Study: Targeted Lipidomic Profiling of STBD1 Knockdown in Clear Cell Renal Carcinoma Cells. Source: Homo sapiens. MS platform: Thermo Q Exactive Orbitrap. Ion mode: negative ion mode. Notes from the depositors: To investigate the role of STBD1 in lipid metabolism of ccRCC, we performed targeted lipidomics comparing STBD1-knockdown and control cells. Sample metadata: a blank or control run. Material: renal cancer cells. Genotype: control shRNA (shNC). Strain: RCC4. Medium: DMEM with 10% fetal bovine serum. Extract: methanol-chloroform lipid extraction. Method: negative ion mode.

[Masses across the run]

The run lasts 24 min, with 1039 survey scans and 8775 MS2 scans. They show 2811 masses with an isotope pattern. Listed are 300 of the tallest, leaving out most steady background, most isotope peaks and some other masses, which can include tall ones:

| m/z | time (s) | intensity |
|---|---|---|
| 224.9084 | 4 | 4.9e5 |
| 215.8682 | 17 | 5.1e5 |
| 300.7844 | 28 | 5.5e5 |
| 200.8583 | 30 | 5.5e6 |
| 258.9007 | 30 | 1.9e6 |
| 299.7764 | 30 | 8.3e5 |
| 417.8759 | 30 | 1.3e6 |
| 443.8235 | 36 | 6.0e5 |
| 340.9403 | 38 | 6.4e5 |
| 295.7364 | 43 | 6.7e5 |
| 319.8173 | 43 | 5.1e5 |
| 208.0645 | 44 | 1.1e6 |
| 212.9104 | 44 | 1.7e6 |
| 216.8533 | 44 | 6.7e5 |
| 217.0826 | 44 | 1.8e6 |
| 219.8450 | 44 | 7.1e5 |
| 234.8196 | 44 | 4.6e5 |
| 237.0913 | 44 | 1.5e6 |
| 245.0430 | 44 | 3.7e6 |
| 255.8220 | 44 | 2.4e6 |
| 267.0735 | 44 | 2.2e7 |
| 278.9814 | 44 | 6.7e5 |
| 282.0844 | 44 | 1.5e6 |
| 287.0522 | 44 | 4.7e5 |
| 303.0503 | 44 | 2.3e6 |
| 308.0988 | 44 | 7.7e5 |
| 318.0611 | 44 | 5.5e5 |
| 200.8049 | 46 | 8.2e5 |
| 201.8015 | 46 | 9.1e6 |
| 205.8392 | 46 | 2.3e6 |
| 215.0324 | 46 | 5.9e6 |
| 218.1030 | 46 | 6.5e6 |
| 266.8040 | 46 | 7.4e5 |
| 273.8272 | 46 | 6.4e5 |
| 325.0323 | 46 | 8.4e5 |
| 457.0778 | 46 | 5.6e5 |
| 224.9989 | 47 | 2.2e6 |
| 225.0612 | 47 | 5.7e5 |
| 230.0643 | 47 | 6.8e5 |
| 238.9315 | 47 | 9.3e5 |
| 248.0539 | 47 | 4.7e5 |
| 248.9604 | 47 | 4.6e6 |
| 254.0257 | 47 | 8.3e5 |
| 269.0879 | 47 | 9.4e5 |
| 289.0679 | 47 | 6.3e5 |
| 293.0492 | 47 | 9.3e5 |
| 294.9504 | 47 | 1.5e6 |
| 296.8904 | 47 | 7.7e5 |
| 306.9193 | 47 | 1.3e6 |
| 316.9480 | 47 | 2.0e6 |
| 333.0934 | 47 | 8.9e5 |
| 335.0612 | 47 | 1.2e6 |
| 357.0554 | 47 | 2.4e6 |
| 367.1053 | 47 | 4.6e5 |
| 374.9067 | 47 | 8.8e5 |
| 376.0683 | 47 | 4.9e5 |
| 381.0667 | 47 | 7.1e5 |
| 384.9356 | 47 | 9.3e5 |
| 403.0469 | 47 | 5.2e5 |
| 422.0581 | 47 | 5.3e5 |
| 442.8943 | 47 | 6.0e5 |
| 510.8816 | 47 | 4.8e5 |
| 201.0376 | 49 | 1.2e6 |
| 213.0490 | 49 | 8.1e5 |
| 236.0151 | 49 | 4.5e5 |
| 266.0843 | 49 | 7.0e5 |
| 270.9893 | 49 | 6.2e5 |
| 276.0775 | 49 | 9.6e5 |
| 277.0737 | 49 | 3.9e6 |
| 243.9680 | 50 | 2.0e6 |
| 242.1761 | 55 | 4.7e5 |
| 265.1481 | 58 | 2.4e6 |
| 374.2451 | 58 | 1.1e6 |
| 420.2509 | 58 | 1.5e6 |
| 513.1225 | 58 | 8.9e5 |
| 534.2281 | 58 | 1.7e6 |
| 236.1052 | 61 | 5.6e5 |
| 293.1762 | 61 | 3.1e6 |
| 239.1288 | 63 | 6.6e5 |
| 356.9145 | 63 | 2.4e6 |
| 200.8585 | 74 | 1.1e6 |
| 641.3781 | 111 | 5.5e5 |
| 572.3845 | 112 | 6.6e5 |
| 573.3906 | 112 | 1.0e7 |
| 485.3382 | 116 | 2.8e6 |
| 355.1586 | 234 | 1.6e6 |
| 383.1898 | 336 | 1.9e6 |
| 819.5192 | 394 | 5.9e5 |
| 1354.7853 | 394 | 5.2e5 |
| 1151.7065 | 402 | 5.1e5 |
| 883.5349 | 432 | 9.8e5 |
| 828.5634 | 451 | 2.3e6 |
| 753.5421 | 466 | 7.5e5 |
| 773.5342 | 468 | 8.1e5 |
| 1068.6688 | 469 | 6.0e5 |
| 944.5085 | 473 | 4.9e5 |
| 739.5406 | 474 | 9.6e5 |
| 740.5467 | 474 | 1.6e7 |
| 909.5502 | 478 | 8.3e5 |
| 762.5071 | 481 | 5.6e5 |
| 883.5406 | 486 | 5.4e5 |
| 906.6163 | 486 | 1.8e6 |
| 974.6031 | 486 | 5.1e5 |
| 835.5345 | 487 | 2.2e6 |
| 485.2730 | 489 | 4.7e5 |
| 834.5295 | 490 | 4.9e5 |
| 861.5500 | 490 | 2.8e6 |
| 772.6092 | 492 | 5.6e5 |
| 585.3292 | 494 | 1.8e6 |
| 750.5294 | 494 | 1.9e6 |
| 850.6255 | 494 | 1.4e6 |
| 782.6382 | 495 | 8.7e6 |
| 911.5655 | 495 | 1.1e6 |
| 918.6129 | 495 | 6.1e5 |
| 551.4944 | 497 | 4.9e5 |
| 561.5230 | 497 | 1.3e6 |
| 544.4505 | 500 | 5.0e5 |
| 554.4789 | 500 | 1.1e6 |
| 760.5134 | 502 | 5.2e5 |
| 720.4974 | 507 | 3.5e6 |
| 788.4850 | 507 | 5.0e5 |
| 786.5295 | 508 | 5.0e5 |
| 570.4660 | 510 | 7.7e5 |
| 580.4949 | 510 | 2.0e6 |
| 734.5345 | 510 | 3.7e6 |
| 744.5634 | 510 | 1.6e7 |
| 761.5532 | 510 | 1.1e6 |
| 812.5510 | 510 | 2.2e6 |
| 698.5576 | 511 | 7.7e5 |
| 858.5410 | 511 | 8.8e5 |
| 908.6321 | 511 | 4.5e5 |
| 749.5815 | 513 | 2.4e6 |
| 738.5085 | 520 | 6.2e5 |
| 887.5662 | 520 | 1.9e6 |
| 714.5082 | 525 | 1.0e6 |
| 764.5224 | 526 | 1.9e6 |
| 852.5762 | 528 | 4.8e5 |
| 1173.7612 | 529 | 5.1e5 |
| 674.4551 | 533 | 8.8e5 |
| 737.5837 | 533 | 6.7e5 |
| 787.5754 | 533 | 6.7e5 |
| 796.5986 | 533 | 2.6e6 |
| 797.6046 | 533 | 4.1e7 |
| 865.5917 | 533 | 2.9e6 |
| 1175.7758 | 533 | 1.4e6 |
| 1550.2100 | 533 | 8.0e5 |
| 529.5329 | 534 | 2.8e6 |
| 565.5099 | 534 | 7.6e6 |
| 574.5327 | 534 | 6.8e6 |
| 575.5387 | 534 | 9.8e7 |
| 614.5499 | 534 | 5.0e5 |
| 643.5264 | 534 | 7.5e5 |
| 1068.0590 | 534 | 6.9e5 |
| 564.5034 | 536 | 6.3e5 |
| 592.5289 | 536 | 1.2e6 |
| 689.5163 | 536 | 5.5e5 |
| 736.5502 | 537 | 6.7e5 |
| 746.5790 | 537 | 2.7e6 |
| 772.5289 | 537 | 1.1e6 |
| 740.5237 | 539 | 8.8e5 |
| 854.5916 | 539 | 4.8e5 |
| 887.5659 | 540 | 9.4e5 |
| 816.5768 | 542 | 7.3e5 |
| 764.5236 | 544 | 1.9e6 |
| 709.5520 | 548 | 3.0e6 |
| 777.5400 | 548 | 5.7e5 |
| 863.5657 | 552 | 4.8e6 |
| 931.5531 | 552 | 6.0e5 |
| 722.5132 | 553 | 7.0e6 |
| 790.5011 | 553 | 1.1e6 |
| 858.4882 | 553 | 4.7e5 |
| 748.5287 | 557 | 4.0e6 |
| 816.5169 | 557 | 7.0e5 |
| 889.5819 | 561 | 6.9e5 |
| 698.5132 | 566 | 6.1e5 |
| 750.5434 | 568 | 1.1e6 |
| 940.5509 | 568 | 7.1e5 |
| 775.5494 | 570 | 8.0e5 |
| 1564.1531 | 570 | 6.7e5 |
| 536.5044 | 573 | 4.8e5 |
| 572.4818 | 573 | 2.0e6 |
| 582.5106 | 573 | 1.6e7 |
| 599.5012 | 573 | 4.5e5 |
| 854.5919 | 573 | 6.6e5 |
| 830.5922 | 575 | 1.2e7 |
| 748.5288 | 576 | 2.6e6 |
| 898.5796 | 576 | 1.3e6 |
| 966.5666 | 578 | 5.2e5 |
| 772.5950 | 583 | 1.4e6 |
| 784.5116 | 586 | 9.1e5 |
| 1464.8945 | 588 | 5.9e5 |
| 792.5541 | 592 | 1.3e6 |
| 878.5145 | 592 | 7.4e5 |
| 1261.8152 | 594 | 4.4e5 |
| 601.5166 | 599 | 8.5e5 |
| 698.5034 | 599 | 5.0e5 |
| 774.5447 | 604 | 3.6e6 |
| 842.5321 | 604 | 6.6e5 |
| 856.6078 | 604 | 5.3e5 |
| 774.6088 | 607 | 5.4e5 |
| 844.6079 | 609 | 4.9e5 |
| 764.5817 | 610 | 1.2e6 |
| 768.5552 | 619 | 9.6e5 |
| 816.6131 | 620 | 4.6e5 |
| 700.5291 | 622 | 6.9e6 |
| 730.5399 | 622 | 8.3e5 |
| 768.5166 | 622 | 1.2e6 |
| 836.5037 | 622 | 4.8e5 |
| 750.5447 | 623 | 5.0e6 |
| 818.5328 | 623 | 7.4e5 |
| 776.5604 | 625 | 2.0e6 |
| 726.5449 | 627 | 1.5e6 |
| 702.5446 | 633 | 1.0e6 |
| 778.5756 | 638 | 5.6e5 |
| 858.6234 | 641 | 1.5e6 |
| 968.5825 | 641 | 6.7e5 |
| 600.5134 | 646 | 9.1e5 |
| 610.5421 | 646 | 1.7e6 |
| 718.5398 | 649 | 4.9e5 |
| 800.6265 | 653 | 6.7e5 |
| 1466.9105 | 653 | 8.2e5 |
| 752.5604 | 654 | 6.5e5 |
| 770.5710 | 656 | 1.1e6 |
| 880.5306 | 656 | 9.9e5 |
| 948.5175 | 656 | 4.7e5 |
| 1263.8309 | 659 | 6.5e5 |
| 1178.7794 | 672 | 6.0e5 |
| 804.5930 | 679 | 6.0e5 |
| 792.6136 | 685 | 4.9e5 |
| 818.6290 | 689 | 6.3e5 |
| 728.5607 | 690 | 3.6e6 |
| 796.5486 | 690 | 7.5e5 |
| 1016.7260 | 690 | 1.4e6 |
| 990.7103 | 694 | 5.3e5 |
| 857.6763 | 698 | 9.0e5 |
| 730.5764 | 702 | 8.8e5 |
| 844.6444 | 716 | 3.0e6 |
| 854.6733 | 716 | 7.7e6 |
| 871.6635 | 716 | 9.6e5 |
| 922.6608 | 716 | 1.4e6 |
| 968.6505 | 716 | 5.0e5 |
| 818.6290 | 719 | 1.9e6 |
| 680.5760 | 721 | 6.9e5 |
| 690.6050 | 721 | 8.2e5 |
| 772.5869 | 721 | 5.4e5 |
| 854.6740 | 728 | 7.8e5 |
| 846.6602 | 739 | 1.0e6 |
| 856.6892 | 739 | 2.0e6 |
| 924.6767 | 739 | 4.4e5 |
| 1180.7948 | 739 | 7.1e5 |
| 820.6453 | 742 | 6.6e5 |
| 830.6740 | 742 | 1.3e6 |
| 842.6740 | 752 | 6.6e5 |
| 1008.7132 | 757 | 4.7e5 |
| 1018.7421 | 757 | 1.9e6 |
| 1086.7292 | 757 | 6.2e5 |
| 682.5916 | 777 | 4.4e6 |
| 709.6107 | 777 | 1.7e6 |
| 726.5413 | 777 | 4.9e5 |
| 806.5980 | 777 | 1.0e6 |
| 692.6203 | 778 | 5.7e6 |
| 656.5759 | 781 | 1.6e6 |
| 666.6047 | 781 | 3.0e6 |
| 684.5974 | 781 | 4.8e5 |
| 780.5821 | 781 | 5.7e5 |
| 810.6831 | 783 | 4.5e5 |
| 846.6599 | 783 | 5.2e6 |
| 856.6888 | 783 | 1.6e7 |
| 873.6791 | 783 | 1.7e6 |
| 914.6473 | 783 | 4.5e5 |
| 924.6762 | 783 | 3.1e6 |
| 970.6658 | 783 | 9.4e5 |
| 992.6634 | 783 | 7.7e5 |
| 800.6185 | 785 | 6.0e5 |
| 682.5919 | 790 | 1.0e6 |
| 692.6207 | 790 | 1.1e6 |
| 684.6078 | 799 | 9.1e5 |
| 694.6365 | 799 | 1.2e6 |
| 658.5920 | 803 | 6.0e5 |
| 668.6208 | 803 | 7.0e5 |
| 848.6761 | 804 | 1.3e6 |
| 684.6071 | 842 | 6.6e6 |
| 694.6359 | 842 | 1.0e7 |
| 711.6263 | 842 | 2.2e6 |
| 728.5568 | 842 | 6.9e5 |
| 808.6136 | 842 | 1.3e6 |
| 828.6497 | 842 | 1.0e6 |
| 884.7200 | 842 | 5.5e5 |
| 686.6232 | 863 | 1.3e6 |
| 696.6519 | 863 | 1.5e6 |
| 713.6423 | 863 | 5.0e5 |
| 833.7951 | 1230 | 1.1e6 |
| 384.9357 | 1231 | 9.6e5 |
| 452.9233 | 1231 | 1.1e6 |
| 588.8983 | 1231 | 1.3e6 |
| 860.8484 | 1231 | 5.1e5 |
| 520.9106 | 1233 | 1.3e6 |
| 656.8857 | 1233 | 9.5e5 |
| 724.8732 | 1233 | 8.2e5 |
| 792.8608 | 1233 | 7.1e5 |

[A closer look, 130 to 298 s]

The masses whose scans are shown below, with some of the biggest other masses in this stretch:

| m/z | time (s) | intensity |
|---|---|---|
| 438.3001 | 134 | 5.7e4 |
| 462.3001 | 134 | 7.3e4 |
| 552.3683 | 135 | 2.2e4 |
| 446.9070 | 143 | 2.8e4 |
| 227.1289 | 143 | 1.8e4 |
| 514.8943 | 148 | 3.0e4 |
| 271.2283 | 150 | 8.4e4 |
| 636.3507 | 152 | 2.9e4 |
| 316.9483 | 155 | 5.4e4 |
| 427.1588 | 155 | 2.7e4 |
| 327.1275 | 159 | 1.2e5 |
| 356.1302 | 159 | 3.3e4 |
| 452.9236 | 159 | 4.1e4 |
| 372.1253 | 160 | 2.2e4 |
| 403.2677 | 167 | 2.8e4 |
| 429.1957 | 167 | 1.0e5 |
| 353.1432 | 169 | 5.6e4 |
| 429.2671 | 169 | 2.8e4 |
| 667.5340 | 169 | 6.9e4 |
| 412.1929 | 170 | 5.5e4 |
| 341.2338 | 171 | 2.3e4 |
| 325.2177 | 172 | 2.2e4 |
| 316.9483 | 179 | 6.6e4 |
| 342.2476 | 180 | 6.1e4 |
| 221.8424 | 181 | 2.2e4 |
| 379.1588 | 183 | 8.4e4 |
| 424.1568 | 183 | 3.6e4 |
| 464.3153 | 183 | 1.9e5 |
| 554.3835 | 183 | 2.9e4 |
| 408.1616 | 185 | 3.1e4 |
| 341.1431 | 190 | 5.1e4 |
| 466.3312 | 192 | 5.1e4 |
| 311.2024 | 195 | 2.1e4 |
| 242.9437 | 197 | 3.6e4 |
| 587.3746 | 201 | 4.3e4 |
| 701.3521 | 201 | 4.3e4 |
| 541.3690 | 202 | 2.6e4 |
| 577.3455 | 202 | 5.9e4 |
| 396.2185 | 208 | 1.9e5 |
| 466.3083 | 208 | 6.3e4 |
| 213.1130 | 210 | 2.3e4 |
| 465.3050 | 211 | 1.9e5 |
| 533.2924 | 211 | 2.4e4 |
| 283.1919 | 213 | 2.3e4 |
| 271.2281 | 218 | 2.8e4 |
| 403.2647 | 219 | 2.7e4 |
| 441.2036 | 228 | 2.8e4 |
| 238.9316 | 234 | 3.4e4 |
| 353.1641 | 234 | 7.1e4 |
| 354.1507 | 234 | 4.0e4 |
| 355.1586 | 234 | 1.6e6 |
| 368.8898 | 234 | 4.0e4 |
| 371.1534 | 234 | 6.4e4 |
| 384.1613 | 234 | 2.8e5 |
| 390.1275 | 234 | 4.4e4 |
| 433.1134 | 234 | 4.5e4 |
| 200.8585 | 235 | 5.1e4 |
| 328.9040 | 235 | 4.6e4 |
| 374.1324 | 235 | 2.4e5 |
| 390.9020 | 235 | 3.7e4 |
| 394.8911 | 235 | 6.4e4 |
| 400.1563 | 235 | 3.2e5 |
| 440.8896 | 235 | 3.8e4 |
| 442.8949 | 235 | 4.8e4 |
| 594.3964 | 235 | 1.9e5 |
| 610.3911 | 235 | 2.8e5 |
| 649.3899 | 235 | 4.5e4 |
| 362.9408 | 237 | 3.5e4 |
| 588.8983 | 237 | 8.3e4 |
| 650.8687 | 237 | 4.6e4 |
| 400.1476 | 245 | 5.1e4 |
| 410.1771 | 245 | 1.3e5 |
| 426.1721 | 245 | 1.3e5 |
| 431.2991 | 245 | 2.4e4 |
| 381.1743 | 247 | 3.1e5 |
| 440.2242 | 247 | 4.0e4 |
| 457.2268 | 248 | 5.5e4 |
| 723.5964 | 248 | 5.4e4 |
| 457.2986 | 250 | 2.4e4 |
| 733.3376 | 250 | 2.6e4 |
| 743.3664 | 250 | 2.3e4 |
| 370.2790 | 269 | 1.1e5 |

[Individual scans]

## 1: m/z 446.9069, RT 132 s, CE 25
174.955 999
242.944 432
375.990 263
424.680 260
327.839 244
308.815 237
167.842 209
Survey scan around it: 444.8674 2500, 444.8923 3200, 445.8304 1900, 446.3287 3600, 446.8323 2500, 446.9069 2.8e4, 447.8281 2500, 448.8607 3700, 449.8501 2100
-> Likely inorganic or metal-containing ion. Estimated probability 0.65.

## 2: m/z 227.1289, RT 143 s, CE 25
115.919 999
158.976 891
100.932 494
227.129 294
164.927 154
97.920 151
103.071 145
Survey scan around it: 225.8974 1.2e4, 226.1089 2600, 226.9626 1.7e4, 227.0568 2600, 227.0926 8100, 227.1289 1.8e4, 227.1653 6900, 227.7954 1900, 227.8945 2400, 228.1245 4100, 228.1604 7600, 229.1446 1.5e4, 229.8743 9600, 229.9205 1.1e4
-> Likely inorganic or metal-containing ion. Estimated probability 0.80. The spectrum may be mixed.

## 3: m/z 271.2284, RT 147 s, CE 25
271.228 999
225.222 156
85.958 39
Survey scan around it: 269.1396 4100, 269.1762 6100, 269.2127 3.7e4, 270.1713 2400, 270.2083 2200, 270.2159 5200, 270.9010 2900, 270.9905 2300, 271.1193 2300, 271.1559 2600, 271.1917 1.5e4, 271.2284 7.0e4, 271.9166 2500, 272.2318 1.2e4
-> Tentative composition C16H31O3-. A better scan would help confirm this. Estimated probability 0.87.
Annotated peaks: 225.222 C15H29O-; 271.228 C16H31O3- (precursor)

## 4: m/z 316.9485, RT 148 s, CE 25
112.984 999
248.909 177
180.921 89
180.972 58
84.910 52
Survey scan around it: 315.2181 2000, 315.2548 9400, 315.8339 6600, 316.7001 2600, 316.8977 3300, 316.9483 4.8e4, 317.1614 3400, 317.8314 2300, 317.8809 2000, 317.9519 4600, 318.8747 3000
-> Likely inorganic or metal-containing ion. Estimated probability 0.80.

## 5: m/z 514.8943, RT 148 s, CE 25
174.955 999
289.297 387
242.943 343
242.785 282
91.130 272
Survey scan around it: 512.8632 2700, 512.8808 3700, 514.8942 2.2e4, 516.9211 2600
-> Likely inorganic or metal-containing ion. Estimated probability 0.65.

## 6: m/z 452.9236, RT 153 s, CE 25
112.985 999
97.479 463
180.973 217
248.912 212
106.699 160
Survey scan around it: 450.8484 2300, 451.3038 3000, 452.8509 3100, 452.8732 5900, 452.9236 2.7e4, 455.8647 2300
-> Likely inorganic or metal-containing ion. Estimated probability 0.80.

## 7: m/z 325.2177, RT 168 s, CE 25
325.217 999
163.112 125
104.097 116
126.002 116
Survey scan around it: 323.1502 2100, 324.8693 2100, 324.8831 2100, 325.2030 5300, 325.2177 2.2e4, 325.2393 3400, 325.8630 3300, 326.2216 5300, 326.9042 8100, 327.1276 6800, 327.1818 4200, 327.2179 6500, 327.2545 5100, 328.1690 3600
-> Tentative composition C22H29O2-.

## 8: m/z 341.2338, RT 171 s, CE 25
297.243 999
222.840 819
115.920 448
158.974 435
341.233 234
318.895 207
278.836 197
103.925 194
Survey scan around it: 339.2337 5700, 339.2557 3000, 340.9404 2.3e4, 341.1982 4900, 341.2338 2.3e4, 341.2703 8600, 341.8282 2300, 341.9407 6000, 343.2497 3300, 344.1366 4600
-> Tentative composition C19H33O5-. Some main peaks are unassigned, so the spectrum may be mixed. The spectrum may be mixed.

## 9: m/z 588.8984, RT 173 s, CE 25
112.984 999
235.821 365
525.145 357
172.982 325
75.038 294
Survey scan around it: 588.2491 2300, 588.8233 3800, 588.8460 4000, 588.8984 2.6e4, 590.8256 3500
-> Likely inorganic or metal-containing ion. Estimated probability 0.65.

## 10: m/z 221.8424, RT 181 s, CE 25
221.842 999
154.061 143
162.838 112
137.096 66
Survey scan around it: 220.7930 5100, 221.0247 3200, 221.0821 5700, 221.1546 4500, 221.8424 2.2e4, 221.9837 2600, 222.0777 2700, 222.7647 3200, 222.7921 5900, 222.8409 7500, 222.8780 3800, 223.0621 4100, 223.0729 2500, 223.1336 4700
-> Likely inorganic or metal-containing ion. A better scan would help confirm this. Estimated probability 0.78.

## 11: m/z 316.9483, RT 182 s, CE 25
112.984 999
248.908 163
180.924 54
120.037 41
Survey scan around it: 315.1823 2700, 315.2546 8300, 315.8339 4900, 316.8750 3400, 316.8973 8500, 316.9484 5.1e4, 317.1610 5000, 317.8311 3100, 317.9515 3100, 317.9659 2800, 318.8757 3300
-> Likely inorganic or metal-containing ion. Estimated probability 0.80.

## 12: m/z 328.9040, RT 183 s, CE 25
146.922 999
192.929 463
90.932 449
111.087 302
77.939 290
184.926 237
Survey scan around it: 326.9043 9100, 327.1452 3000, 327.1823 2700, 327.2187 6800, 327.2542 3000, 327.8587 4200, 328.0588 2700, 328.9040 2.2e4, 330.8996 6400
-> Likely inorganic or metal-containing ion. Estimated probability 0.80.

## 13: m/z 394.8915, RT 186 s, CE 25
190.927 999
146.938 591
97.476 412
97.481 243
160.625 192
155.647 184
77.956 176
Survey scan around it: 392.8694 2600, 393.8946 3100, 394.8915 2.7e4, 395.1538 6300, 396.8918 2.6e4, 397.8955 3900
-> Likely inorganic or metal-containing ion. A better scan would help confirm this. Estimated probability 0.78.

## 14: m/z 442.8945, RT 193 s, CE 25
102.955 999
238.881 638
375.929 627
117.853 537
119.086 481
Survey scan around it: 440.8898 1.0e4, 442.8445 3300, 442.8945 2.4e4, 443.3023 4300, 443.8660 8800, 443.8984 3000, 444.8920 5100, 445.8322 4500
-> Likely inorganic or metal-containing ion. Estimated probability 0.65.

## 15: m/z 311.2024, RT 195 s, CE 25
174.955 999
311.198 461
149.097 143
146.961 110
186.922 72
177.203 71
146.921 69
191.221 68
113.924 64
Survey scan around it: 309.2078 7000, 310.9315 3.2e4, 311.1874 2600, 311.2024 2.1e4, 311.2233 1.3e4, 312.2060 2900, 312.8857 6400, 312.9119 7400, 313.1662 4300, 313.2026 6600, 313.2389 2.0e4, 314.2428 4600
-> Tentative composition C21H27O2-. Some main peaks are unassigned, so the spectrum may be mixed. The spectrum may be mixed.

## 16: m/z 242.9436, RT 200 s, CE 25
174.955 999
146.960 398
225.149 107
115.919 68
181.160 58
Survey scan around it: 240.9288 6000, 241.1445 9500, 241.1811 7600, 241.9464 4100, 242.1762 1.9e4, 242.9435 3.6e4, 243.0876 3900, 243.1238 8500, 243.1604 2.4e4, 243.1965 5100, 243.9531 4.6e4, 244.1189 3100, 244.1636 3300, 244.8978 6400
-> Likely inorganic or metal-containing ion. A better scan would help confirm this. Estimated probability 0.78. The spectrum may be mixed.

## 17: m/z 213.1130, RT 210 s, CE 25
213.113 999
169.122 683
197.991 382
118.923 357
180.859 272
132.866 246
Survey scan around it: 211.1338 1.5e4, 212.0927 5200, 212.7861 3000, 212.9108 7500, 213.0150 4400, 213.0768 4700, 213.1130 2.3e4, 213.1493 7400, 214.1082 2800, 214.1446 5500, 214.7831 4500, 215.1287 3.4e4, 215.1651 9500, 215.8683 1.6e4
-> Tentative composition C11H17O4-. A better scan would help confirm this. The spectrum may be mixed.

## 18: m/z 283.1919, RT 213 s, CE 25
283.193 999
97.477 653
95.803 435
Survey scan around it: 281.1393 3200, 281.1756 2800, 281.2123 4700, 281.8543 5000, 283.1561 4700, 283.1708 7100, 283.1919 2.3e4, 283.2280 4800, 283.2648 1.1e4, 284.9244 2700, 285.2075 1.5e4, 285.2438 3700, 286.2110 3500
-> Tentative composition C16H27O4-. A better scan would help confirm this. The spectrum may be mixed.

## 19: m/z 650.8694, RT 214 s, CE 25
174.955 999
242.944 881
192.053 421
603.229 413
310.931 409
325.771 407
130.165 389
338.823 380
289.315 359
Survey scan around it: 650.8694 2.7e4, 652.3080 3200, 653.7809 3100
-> Likely inorganic or metal-containing ion. Estimated probability 0.65.

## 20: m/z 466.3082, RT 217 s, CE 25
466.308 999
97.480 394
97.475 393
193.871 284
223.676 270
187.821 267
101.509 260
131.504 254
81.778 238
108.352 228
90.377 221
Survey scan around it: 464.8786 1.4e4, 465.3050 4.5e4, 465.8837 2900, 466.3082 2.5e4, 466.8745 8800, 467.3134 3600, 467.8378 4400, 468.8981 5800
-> Tentative composition C27H45O4S-. What was isolated is the M+1 isotope of that ion.

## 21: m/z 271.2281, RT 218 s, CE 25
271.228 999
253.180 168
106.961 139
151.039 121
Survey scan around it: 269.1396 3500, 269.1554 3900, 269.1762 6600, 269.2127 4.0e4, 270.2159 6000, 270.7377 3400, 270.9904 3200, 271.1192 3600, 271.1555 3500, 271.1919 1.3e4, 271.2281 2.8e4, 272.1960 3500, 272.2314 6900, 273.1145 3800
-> Tentative composition C16H31O3-.

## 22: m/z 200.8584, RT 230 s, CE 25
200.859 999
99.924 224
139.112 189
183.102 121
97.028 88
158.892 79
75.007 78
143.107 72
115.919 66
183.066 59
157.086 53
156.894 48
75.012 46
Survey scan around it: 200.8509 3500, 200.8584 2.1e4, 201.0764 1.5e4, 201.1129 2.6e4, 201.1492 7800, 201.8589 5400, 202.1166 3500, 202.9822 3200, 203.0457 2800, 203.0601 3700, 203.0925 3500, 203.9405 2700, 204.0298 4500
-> Likely inorganic or metal-containing ion. A better scan would help confirm this. Estimated probability 0.78. The spectrum may be mixed.

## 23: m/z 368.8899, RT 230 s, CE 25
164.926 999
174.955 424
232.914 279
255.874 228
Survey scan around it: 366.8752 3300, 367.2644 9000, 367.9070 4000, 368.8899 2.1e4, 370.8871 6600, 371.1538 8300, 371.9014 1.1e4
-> Likely inorganic or metal-containing ion. Estimated probability 0.80.

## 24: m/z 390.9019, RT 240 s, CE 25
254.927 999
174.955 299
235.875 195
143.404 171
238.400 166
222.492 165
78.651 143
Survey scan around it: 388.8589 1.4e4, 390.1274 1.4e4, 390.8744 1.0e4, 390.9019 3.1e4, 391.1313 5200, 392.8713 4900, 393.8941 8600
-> Reads as salt cluster ion (C2H7N2O13Na2K2-). A better scan would help confirm this. Estimated probability 0.95.

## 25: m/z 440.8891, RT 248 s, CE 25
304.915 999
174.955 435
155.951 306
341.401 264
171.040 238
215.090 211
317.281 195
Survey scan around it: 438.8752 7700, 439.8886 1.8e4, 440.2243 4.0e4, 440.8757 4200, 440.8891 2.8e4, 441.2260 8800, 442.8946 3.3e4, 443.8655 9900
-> Likely inorganic or metal-containing ion. A better scan would help confirm this. Estimated probability 0.78.

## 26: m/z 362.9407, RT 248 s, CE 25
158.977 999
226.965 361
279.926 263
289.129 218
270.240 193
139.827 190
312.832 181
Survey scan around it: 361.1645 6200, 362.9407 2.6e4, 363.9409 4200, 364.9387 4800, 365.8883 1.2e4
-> Likely inorganic or metal-containing ion. Estimated probability 0.65.

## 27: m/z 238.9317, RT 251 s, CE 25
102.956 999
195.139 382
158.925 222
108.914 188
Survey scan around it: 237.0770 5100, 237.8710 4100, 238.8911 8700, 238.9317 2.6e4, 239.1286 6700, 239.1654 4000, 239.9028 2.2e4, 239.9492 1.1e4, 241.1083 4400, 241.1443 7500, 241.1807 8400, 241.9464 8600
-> Likely inorganic or metal-containing ion. Estimated probability 0.80.

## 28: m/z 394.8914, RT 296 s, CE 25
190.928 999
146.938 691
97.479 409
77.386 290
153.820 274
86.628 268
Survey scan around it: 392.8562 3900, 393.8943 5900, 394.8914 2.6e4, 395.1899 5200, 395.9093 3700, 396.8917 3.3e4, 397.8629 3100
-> Likely inorganic or metal-containing ion. A better scan would help confirm this. Estimated probability 0.78.

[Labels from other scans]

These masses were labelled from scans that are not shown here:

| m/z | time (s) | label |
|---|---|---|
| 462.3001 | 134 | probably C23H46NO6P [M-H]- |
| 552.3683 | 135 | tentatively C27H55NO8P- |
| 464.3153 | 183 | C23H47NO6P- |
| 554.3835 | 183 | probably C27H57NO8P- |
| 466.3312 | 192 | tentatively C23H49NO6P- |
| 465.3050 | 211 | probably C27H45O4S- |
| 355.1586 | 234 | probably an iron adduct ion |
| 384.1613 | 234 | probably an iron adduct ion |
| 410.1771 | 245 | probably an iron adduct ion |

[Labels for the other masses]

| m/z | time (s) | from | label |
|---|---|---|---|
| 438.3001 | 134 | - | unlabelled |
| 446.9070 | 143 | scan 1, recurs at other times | probably an inorganic or metal-containing ion (perhaps background, or a peak's tail) |
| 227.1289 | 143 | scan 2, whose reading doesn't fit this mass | unlabelled |
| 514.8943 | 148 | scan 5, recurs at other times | probably an inorganic or metal-containing ion (perhaps background, or a peak's tail) |
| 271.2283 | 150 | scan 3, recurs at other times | tentatively C16H31O3- (perhaps background, or a peak's tail) |
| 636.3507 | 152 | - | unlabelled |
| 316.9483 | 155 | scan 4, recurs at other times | probably an inorganic or metal-containing ion (perhaps background, or a peak's tail) |
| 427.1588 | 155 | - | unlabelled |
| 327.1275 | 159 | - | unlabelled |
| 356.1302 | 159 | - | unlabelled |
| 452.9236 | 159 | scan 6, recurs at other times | probably an inorganic or metal-containing ion (perhaps background, or a peak's tail) |
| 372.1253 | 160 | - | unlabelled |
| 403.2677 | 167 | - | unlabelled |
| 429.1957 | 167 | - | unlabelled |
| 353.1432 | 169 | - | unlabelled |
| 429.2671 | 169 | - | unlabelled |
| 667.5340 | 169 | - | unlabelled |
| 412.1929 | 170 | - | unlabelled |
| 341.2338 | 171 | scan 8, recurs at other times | tentatively C19H33O5- (the spectrum may be mixed) (perhaps background, or a peak's tail) |
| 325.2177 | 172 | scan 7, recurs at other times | tentatively C22H29O2- (perhaps background, or a peak's tail) |
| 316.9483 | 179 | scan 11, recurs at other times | probably an inorganic or metal-containing ion (perhaps background, or a peak's tail) |
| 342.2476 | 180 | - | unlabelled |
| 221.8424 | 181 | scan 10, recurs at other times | probably an inorganic or metal-containing ion (perhaps background, or a peak's tail) |
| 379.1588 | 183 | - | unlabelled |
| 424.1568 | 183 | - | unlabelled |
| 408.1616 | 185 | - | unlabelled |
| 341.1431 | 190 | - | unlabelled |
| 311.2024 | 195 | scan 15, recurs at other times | tentatively C21H27O2- (the spectrum may be mixed) (perhaps background, or a peak's tail) |
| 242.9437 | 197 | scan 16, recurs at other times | probably an inorganic or metal-containing ion (perhaps background, or a peak's tail) |
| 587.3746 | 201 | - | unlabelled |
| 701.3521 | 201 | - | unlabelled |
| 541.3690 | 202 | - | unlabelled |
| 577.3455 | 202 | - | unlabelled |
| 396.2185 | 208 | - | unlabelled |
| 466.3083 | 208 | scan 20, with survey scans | probably an isotope peak of 465.3050 |
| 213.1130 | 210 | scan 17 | tentatively C11H17O4- (the spectrum may be mixed) |
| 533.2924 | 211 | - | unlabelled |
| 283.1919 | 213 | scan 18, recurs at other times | tentatively C16H27O4- (the spectrum may be mixed) (perhaps background, or a peak's tail) |
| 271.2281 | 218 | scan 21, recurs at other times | tentatively C16H31O3- (perhaps background, or a peak's tail) |
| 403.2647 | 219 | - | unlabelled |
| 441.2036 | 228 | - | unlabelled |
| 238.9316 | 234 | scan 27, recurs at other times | probably an inorganic or metal-containing ion (perhaps background, or a peak's tail) |
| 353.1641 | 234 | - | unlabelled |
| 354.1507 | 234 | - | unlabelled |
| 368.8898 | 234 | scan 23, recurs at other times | probably an inorganic or metal-containing ion (perhaps background, or a peak's tail) |
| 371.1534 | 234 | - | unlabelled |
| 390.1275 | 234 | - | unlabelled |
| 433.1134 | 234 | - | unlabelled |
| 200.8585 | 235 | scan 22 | probably an inorganic or metal-containing ion |
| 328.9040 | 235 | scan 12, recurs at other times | probably an inorganic or metal-containing ion (perhaps background, or a peak's tail) |
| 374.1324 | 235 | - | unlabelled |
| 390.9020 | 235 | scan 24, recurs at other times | probably a salt cluster ion (perhaps background, or a peak's tail) |
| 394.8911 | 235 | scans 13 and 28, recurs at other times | probably an inorganic or metal-containing ion (perhaps background, or a peak's tail) |
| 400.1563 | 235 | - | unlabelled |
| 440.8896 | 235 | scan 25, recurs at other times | probably an inorganic or metal-containing ion (perhaps background, or a peak's tail) |
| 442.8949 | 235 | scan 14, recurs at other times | probably an inorganic or metal-containing ion (perhaps background, or a peak's tail) |
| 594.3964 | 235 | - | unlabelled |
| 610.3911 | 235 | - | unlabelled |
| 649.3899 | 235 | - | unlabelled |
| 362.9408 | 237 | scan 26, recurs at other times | probably an inorganic or metal-containing ion (perhaps background, or a peak's tail) |
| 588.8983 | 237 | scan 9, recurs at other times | probably an inorganic or metal-containing ion (perhaps background, or a peak's tail) |
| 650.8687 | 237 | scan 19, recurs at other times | probably an inorganic or metal-containing ion (perhaps background, or a peak's tail) |
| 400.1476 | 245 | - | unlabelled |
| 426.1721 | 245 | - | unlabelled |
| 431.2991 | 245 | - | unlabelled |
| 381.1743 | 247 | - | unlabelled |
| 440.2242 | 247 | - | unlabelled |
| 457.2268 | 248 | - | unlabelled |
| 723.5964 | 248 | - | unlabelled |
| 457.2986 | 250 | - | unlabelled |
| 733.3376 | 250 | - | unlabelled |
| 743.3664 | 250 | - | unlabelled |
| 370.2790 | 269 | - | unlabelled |